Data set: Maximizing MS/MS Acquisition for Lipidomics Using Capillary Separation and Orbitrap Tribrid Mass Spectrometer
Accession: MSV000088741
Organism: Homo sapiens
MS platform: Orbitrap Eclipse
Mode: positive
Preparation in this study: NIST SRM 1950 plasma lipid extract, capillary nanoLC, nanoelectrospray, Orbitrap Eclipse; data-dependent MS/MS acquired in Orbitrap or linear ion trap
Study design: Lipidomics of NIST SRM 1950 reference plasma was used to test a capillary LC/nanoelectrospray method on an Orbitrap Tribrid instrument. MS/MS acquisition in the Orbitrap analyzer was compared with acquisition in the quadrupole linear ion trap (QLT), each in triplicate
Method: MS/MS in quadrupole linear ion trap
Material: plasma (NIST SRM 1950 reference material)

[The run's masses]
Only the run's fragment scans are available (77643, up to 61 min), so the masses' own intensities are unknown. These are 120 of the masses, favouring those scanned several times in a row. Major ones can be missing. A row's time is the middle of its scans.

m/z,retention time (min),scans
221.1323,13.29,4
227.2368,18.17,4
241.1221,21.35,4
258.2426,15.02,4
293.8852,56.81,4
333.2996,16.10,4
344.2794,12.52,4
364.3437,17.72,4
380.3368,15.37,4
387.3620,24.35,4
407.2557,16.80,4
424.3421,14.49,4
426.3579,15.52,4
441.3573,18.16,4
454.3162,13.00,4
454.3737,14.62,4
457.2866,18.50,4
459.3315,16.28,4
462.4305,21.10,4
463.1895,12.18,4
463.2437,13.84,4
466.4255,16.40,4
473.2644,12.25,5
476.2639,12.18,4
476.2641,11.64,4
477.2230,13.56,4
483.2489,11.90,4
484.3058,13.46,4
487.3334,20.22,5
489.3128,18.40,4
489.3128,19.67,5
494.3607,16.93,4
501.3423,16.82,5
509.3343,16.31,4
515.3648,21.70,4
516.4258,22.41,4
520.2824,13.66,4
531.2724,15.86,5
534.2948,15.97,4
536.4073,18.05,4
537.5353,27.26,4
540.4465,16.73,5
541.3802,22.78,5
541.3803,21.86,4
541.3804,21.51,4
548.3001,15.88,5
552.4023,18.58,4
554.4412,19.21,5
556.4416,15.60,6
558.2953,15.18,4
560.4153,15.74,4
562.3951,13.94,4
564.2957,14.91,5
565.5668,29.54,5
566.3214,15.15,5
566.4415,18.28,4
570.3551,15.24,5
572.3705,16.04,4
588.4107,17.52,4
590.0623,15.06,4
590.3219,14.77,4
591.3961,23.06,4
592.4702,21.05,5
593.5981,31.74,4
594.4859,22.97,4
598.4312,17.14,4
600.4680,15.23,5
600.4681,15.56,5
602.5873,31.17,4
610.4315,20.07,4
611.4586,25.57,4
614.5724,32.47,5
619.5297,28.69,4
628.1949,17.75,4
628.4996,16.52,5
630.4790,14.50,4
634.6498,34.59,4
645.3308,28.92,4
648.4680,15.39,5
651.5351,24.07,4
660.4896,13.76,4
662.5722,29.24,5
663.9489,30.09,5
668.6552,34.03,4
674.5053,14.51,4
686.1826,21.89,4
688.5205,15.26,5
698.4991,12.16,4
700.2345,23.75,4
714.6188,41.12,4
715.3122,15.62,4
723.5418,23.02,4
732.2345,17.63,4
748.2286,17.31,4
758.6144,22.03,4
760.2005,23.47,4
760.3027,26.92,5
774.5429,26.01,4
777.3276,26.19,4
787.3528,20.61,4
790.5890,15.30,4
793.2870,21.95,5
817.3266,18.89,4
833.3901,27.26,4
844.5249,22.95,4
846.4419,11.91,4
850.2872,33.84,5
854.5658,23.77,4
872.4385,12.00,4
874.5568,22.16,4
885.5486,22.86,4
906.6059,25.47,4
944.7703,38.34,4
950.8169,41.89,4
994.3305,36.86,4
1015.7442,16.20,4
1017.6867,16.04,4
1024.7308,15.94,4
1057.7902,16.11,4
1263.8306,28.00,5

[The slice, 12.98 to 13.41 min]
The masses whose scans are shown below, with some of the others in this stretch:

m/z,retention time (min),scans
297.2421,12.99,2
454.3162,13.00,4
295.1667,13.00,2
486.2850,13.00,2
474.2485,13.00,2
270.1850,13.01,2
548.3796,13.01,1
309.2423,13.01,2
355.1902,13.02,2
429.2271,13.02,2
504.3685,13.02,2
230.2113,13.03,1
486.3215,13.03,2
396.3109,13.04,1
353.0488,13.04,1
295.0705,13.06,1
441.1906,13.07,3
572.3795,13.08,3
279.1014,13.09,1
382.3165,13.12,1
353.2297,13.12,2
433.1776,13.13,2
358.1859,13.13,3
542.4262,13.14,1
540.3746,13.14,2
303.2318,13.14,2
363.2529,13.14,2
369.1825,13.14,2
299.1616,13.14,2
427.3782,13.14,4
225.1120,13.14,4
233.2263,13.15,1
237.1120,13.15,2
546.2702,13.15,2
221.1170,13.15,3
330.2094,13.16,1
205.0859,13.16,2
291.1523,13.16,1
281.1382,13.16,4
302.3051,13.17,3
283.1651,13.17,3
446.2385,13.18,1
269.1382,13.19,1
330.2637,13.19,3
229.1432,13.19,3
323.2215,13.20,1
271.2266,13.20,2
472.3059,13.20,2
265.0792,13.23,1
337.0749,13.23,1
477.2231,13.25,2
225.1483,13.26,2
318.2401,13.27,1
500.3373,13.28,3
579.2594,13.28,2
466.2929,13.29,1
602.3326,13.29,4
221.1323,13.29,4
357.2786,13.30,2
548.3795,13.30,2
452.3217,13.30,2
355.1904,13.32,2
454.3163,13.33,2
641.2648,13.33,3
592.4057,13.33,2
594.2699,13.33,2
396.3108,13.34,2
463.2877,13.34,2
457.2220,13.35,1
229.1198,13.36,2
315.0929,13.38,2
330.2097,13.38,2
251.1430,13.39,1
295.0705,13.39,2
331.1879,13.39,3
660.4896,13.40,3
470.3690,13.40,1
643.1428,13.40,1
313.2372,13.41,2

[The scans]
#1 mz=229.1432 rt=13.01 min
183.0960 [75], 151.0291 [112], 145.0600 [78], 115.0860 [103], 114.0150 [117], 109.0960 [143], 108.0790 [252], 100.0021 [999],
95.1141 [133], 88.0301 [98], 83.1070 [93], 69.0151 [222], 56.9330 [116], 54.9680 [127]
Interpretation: Unknown.

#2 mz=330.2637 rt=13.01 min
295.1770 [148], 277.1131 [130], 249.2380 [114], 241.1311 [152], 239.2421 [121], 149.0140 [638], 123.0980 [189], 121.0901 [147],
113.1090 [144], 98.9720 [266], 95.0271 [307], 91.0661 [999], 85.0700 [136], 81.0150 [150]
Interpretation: Ion formula probably C18H36NO4+. Much of the strong signal is not assigned to this ion.

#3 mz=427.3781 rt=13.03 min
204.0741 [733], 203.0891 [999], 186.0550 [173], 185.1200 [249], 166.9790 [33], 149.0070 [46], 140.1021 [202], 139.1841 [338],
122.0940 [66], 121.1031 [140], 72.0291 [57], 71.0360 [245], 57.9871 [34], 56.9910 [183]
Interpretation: The ion is C26H51O4+. A better scan would help confirm this. Much of the strong signal is not assigned to this ion.

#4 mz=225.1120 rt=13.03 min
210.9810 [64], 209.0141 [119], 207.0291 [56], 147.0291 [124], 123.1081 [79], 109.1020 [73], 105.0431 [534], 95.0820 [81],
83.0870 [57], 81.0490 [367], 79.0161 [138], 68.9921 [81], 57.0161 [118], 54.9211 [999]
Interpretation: Ion formula probably C12H17O4+. A better scan would help confirm this.

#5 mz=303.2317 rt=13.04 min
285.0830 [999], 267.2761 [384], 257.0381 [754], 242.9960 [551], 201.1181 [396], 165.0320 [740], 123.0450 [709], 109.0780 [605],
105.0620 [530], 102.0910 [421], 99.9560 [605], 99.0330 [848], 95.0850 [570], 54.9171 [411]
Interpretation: Ion formula probably C20H31O2+.

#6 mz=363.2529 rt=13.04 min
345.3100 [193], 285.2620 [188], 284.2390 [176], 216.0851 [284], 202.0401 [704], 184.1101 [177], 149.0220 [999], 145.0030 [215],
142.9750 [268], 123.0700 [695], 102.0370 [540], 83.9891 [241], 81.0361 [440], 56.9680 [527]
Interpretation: Ion formula probably C22H35O4+. Much of the strong signal is not assigned to this ion.

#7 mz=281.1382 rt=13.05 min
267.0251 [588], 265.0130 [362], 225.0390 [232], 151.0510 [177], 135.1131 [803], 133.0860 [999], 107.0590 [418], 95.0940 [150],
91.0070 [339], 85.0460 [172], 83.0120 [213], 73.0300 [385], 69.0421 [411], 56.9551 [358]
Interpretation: Ion formula probably C15H21O5+. Much of the strong signal is not assigned to this ion.

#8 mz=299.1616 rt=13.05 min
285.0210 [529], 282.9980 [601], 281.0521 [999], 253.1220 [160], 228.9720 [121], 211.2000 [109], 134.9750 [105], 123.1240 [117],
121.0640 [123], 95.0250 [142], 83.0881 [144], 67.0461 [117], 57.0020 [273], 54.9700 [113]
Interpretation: Reads as siloxane background ion. A better scan would help confirm this. Confidence 0.93.

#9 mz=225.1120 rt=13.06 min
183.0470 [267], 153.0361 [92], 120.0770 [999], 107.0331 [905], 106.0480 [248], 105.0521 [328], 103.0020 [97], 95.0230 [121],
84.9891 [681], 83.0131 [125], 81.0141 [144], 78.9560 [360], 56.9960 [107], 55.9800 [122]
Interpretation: Ion formula probably C12H17O4+. Much of the strong signal is not assigned to this ion.

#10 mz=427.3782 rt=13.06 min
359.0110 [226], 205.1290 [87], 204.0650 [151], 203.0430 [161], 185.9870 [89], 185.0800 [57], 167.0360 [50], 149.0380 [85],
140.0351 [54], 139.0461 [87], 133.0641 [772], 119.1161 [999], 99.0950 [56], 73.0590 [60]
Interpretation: The ion is C26H51O4+. A better scan would help confirm this. Much of the strong signal is not assigned to this ion.

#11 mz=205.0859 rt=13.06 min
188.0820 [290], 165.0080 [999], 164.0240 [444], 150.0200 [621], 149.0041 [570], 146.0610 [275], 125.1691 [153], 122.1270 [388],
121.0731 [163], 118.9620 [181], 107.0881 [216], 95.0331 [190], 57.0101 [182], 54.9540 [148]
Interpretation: Ion formula probably C12H13O3+. Much of the strong signal is not assigned to this ion.

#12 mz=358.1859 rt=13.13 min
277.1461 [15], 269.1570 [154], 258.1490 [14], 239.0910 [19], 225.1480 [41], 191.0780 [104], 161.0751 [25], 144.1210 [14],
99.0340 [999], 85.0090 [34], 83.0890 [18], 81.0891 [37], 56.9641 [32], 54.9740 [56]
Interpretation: Ion formula probably C17H28NO7+. A better scan would help confirm this. Much of the strong signal is not assigned to this ion.

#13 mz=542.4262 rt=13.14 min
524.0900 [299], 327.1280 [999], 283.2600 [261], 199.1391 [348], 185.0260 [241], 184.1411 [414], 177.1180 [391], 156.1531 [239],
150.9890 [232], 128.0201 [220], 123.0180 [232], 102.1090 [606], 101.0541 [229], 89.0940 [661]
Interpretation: Unassigned.

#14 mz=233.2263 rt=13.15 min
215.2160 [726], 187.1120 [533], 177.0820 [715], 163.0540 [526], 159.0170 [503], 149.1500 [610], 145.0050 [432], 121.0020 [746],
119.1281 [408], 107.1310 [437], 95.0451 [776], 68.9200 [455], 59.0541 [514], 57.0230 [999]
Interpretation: Precursor loses H2O to 215.2160.

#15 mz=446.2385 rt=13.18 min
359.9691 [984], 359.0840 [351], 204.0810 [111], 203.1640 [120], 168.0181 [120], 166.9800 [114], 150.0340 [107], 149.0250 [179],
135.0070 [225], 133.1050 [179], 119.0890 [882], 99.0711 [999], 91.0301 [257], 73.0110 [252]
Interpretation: Ion formula probably C21H36NO9+. A better scan would help confirm this. Much of the strong signal is not assigned to this ion.

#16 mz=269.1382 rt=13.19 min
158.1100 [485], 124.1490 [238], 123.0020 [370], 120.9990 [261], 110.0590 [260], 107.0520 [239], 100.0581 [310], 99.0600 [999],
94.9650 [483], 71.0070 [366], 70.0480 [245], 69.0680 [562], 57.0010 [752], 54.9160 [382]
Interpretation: No confident match or formula.

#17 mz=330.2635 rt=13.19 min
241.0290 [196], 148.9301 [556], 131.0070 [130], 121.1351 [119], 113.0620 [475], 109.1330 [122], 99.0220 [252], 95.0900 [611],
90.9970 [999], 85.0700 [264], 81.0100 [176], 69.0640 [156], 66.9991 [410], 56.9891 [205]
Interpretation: Ion formula probably C18H36NO4+. Much of the strong signal is not assigned to this ion.

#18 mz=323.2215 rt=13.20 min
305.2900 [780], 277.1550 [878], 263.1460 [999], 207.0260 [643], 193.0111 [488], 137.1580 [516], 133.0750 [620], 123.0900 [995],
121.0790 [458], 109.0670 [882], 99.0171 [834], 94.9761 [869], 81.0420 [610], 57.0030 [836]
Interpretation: Ion formula probably C19H31O4+. Another ion of the same compound would help confirm this.

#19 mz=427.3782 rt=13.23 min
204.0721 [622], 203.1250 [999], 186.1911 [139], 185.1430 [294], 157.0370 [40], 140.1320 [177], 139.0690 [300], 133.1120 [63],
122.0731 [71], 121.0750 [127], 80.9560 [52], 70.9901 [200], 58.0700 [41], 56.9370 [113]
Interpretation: The ion is C26H51O4+. A better scan would help confirm this. Much of the strong signal is not assigned to this ion.

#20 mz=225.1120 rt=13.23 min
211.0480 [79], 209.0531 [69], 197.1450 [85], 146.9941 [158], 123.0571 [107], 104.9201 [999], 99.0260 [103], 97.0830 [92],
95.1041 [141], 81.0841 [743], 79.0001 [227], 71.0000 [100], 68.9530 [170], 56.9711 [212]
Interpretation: The ion is C12H17O4+. A better scan would help confirm this.

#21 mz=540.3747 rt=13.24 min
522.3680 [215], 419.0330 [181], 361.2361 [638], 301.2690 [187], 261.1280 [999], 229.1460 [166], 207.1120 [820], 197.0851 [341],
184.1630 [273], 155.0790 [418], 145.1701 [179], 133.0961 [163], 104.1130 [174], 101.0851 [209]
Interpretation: Unassigned.

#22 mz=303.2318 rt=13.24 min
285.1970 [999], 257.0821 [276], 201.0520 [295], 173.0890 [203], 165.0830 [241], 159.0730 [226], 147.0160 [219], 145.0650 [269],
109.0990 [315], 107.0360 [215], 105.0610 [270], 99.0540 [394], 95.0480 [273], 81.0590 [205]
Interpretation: Ion formula probably C20H31O2+.

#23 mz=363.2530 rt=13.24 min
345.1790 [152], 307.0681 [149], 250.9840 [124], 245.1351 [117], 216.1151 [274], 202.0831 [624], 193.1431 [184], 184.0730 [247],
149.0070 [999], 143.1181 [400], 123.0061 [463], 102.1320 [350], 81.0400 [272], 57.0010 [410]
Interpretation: Ion formula probably C22H35O4+. Much of the strong signal is not assigned to this ion.

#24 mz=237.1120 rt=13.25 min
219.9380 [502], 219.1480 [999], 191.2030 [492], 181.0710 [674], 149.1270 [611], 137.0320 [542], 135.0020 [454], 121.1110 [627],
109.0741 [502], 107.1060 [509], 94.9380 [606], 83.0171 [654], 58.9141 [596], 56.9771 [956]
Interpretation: Unassigned.

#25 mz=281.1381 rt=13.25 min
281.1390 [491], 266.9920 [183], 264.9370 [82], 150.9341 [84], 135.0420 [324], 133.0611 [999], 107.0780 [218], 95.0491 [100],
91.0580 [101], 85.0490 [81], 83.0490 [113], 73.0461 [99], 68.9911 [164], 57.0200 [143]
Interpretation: Ion formula probably C15H21O5+. Much of the strong signal is not assigned to this ion.

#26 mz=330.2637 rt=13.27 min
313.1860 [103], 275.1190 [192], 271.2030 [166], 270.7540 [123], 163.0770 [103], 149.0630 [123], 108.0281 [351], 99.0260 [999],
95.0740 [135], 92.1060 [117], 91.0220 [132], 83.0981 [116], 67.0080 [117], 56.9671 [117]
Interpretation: Ion formula probably C18H36NO4+. A better scan would help confirm this. Much of the strong signal is not assigned to this ion.

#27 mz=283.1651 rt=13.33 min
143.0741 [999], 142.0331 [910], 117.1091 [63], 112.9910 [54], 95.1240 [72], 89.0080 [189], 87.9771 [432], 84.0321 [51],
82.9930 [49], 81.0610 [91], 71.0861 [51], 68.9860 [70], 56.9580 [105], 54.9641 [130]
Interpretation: Ion formula probably C14H23N2O4+. A better scan would help confirm this. Much of the strong signal is not assigned to this ion.

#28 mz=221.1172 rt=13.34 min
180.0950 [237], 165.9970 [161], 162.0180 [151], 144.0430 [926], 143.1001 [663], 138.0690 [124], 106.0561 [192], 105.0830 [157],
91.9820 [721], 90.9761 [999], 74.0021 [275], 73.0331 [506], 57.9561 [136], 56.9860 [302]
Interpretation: Ion formula probably C13H17O3+. A better scan would help confirm this. Much of the strong signal is not assigned to this ion.

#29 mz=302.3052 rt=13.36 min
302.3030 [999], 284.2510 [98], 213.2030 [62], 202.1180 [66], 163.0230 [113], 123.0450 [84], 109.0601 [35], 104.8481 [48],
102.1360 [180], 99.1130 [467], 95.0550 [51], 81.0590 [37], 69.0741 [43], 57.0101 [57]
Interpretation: Ion formula probably C18H40NO2+.

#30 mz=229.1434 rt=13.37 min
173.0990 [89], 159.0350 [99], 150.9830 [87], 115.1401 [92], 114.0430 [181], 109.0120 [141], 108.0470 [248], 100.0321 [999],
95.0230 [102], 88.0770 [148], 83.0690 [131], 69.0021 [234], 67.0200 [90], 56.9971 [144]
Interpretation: Ion formula probably C12H21O4+. Another ion of the same compound would help confirm this.

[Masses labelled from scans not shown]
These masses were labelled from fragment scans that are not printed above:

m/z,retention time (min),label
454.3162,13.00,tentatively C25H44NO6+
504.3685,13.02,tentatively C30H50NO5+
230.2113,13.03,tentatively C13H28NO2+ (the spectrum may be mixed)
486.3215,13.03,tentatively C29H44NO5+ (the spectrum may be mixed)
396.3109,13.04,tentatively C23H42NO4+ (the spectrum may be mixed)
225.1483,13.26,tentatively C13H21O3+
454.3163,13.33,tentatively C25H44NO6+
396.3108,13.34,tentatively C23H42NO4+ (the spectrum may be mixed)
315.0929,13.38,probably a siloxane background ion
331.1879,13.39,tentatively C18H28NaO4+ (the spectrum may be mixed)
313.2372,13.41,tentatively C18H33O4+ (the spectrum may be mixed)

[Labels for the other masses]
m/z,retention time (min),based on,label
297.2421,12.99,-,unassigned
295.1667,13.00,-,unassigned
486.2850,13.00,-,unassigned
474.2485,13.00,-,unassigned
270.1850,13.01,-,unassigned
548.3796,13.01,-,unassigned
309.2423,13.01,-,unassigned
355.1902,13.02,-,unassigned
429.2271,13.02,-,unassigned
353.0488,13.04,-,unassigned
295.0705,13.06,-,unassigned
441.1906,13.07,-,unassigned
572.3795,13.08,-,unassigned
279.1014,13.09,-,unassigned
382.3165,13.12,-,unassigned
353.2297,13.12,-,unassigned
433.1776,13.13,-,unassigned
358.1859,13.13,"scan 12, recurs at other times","tentatively C17H28NO7+ (the spectrum may be mixed) (perhaps background, or a peak's tail)"
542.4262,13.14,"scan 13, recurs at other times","unassigned (perhaps background, or a peak's tail)"
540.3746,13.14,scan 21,unassigned
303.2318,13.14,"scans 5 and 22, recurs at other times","tentatively C20H31O2+ (perhaps background, or a peak's tail)"
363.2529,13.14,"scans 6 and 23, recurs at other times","tentatively C22H35O4+ (the spectrum may be mixed) (perhaps background, or a peak's tail)"
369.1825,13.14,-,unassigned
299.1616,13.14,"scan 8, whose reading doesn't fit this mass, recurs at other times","unassigned (perhaps background, or a peak's tail)"
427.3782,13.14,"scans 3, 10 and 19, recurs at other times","probably C26H51O4+ (the spectrum may be mixed) (perhaps background, or a peak's tail)"
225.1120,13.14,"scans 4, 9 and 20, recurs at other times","tentatively C12H17O4+ (perhaps background, or a peak's tail)"
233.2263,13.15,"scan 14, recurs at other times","unassigned (perhaps background, or a peak's tail)"
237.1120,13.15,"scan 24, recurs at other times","unassigned (perhaps background, or a peak's tail)"
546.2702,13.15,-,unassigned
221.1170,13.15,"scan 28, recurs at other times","tentatively C13H17O3+ (the spectrum may be mixed) (perhaps background, or a peak's tail)"
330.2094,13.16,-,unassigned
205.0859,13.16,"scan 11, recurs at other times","tentatively C12H13O3+ (the spectrum may be mixed) (perhaps background, or a peak's tail)"
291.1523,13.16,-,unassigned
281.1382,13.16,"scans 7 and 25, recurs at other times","tentatively C15H21O5+ (the spectrum may be mixed) (perhaps background, or a peak's tail)"
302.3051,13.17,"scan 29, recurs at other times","tentatively C18H40NO2+ (perhaps background, or a peak's tail)"
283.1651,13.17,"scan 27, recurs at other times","tentatively C14H23N2O4+ (the spectrum may be mixed) (perhaps background, or a peak's tail)"
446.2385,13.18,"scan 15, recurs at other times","tentatively C21H36NO9+ (the spectrum may be mixed) (perhaps background, or a peak's tail)"
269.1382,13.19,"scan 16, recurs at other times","unassigned (perhaps background, or a peak's tail)"
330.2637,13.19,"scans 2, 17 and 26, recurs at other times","tentatively C18H36NO4+ (the spectrum may be mixed) (perhaps background, or a peak's tail)"
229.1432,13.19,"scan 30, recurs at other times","tentatively C12H21O4+ (perhaps background, or a peak's tail)"
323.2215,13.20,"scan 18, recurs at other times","tentatively C19H31O4+ (perhaps background, or a peak's tail)"
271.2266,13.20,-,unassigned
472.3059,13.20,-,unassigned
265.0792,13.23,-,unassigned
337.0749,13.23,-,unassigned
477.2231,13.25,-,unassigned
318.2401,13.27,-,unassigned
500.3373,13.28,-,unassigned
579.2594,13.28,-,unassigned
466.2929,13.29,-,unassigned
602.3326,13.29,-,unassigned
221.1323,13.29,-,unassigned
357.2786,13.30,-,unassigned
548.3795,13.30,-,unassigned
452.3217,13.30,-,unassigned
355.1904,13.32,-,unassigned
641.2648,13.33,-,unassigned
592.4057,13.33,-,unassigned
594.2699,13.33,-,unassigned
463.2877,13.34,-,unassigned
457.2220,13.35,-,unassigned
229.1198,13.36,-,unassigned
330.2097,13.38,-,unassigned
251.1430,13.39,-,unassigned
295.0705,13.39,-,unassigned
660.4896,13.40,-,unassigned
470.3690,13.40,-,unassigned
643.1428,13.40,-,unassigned